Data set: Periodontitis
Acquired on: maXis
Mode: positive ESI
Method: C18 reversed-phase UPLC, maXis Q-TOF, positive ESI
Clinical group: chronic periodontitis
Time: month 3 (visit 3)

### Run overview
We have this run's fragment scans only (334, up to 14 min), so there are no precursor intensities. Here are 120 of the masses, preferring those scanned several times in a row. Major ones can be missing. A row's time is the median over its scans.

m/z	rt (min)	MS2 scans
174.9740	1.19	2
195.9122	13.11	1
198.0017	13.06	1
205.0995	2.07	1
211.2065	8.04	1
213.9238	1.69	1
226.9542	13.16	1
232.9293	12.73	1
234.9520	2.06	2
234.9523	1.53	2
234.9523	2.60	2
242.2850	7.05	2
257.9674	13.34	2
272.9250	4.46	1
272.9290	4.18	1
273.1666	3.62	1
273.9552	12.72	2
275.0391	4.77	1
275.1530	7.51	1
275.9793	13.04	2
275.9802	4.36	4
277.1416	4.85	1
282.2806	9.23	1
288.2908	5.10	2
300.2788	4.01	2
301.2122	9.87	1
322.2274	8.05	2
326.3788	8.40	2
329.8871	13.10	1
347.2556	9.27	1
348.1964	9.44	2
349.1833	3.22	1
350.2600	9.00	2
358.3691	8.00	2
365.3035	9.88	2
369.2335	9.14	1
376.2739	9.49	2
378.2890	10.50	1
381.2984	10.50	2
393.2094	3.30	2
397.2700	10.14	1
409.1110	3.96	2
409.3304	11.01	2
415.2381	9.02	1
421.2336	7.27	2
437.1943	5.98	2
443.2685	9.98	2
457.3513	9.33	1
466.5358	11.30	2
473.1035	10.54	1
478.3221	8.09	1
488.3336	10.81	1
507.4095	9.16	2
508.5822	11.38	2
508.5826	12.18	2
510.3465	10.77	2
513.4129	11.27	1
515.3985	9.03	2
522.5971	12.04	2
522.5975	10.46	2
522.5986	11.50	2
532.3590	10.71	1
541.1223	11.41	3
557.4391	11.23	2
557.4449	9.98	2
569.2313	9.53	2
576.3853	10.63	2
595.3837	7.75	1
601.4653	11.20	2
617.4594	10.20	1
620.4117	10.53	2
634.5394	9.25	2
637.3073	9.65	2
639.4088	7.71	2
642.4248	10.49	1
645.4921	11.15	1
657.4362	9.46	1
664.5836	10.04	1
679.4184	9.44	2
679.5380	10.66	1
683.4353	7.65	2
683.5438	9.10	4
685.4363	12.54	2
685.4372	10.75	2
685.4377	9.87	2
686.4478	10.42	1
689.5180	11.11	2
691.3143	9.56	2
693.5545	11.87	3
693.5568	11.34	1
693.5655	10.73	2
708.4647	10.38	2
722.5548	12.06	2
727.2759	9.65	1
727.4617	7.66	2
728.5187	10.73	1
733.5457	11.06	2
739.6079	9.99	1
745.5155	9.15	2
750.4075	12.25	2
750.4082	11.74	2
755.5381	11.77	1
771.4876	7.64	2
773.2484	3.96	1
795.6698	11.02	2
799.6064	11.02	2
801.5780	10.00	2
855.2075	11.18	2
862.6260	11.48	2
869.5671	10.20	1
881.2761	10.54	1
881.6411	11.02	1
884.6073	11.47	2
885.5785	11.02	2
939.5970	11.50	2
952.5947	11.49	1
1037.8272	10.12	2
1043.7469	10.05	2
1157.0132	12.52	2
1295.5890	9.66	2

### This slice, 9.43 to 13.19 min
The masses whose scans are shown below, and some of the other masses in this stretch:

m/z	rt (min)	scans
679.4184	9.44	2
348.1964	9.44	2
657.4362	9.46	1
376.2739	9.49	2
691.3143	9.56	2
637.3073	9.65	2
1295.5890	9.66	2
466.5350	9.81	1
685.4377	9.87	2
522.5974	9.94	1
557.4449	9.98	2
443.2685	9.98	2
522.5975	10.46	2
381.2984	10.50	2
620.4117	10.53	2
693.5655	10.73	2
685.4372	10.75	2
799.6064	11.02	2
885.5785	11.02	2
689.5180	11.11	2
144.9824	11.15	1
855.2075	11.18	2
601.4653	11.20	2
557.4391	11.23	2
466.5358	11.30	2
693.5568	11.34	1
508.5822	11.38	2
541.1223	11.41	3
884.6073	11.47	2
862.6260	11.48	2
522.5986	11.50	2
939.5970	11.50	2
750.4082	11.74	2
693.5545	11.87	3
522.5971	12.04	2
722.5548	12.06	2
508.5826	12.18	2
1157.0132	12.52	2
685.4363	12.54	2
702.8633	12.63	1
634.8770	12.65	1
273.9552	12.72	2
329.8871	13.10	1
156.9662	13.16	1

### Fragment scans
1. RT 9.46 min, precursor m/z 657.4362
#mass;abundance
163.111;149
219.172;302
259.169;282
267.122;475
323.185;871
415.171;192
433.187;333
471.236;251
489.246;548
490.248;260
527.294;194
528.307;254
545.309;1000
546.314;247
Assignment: [M+H]+ of C39H60O8; best candidate, uncertain: CC(C)(C)c1cc(CCC(=O)OCC(CO)(CO)COC(=O)CCc2cc(C(C)(C)C)c(O)c(C(C)(C)C)c2)cc(C(C)(C)C)c1O. Confidence 0.58. Likely class: Benzene and substituted derivatives.
Ranked candidates for C39H60O8 [M+H]+:
- CC(C)(C)c1cc(CCC(=O)OCC(CO)(CO)COC(=O)CCc2cc(C(C)(C)C)c(O)c(C(C)(C)C)c2)cc(C(C)(C)C)c1O: 58%
- CC(C)(C)c1cc(CCC(=O)OCC(C)(COC(=O)CCc2cc(C(C)(C)C)c(O)c(C(C)(C)C)c2)C(O)O)cc(C(C)(C)C)c1O: 4%
- not listed: 38%
Peak assignments:
- 163.111: C11H15O+
- 259.169: C17H23O2+
- 267.122: C14H19O5+
- 323.185: C18H27O5+
- 433.187: C23H29O8+
- 471.236: C27H35O7+
- 489.246: C27H37O8+
- 545.309: C31H45O8+

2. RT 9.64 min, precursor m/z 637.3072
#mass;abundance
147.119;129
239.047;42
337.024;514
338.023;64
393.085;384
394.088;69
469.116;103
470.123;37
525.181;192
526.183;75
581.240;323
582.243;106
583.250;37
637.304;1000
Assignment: Tentative composition C33H51O8P2+. Confidence 0.58.
Ranked candidates for C33H50O8P2 [M+H]+:
- CC(C)(C)c1ccc(OP2(=O)OCC3(CO2)COP(=O)(Oc2ccc(C(C)(C)C)cc2C(C)(C)C)OC3)c(C(C)(C)C)c1: 47%
- not listed: 53%
Peak assignments:
- 147.119: C11H15+
- 393.085: C15H23O8P2+
- 469.116: C21H27O8P2+
- 525.181: C25H35O8P2+
- 581.240: C29H43O8P2+
- 637.304: C33H51O8P2+ precursor

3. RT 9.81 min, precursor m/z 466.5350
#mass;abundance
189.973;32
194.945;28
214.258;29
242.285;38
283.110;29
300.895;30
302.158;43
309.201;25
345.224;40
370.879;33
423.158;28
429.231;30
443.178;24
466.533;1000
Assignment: Tentative composition C32H68N+. This scan alone may not settle the call.

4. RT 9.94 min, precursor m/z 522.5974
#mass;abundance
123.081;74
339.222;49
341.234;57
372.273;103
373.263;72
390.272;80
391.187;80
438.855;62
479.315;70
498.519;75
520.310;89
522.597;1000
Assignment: Tentative composition C36H76N+.

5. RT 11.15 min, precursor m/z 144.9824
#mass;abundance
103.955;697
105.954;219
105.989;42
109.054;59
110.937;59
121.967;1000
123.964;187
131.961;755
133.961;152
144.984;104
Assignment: Likely inorganic or metal-containing ion. Confidence 0.80.

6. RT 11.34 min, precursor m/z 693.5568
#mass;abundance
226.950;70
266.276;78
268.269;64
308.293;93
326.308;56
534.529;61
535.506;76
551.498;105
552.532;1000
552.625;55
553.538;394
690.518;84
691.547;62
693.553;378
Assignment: Likely the lipid PE-Cer 35:0;O3 (C37H77N2O7P, [M+H]+). Confidence 0.89.
Peak assignments:
- 308.293: C20H38NO+
- 326.308: C20H40NO2+
- 534.529: C35H68NO2+
- 552.532: C35H70NO3+
- 693.553: C37H78N2O7P+ precursor

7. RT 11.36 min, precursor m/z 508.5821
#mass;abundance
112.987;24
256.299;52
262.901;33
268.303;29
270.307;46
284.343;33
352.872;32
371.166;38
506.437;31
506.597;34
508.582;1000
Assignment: Tentative composition C35H74N+.

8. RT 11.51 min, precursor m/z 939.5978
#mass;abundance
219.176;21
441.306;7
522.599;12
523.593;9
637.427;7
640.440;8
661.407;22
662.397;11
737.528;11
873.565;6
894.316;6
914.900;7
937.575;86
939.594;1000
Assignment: Tentative composition C56H84NaO10+. This scan alone may not settle the call.

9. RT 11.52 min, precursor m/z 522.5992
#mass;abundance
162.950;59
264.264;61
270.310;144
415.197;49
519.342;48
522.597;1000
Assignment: Tentative composition C36H76N+. This scan alone may not settle the call.

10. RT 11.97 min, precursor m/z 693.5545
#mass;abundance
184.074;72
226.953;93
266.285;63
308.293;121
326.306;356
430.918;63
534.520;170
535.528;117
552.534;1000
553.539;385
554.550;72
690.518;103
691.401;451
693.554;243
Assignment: Ion formula C37H78N2O7P+; adduct and structure open. Confidence 0.92. Likely class: Organic phosphoric acids and derivatives.
Peak assignments:
- 184.074: C5H15NO4P+
- 266.285: C18H36N+
- 308.293: C20H38NO+
- 326.306: C20H40NO2+
- 552.534: C35H70NO3+
- 693.554: C37H78N2O7P+ precursor

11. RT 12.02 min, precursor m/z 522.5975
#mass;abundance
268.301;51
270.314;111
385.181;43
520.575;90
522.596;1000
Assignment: Ion formula C36H76N+; adduct and structure open. Confidence 0.96. Likely class: Organonitrogen compounds.
Peak assignments:
- 268.301: C18H38N+
- 270.314: C18H40N+
- 522.596: C36H76N+ precursor

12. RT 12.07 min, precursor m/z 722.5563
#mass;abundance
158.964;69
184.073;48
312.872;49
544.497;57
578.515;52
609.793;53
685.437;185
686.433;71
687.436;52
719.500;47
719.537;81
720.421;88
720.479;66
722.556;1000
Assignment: Ion formula C40H77NNaO8+; adduct and structure open. This ion alone may not settle the call.

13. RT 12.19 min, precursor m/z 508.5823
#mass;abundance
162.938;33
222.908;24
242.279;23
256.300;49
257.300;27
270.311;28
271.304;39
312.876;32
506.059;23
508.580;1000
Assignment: Tentative composition C35H74N+.

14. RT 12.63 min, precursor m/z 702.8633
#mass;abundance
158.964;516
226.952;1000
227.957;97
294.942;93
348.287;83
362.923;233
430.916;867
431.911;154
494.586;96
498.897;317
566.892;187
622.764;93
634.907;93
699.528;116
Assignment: Likely salt cluster ion. Confidence 0.91.

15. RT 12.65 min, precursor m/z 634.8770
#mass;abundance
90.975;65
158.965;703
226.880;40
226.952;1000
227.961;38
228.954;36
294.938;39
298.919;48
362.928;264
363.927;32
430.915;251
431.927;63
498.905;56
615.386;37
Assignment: Likely salt cluster ion. Confidence 0.80.

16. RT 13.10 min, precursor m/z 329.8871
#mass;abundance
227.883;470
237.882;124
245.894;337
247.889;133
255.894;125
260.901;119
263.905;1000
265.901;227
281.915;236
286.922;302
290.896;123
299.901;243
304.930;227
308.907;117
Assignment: Likely inorganic or metal-containing ion. Confidence 0.80.

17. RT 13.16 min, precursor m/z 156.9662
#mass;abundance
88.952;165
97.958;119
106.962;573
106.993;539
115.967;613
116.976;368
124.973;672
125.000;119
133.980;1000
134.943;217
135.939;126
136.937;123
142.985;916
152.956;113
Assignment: Likely inorganic or metal-containing ion. Confidence 0.80.

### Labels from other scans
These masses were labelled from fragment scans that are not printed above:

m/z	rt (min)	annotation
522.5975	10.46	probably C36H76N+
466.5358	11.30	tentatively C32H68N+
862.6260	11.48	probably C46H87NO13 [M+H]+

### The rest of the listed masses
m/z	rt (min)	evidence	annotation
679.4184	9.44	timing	probably [M+Na]+ of the molecule that gives 657.4362 (C39H60O8), usually a lab contaminant
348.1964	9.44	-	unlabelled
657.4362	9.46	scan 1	tentatively CC(C)(C)c1cc(CCC(=O)OCC(CO)(CO)COC(=O)CCc2cc(C(C)(C)C)c(O)c(C(C)(C)C)c2)cc(C(C)(C)C)c1O, C39H60O8 [M+H]+, usually a lab contaminant
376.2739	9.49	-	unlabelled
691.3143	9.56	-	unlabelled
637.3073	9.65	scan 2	tentatively C33H51O8P2+
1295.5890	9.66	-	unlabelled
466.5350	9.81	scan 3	tentatively C32H68N+
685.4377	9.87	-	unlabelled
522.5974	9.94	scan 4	tentatively C36H76N+
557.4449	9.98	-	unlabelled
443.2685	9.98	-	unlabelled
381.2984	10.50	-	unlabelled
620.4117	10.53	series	likely an ethoxylated polymer, in a series with steps of C2H4O
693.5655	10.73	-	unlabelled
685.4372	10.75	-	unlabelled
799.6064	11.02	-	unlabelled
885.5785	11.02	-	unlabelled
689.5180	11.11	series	likely an ethoxylated polymer, in a series with steps of C2H4O
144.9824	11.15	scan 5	probably an inorganic or metal-containing ion
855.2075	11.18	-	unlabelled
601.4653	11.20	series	likely an ethoxylated polymer, in a series with steps of C2H4O
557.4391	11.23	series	likely an ethoxylated polymer, in a series with steps of C2H4O
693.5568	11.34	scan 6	likely PE-Cer 35:0;O3, C37H77N2O7P [M+H]+
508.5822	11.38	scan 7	tentatively C35H74N+
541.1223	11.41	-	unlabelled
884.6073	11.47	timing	probably [M+Na]+ of the molecule that gives 862.6260 (C46H87NO13)
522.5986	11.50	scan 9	tentatively C36H76N+
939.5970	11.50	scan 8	tentatively C56H84NaO10+
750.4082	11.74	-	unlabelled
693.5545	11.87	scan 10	C37H78N2O7P+
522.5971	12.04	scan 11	C36H76N+
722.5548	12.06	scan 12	probably C40H77NNaO8+
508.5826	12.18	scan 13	tentatively C35H74N+
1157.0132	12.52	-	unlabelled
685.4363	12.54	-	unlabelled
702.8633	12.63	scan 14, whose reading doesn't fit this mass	unlabelled
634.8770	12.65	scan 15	probably a salt cluster ion
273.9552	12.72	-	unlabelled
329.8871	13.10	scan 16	probably an inorganic or metal-containing ion
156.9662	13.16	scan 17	probably an inorganic or metal-containing ion

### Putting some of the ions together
- At 9.46 min, 2 masses probably come from one molecule, tentatively CC(C)(C)c1cc(CCC(=O)OCC(CO)(CO)COC(=O)CCc2cc(C(C)(C)C)c(O)c(C(C)(C)C)c2)cc(C(C)(C)C)c1O (C39H60O8), usually a lab contaminant: 657.4362 [M+H]+ and 679.4184 [M+Na]+.
- At 11.48 min, 2 masses probably come from one molecule, C46H87NO13: 862.6260 [M+H]+ and 884.6073 [M+Na]+.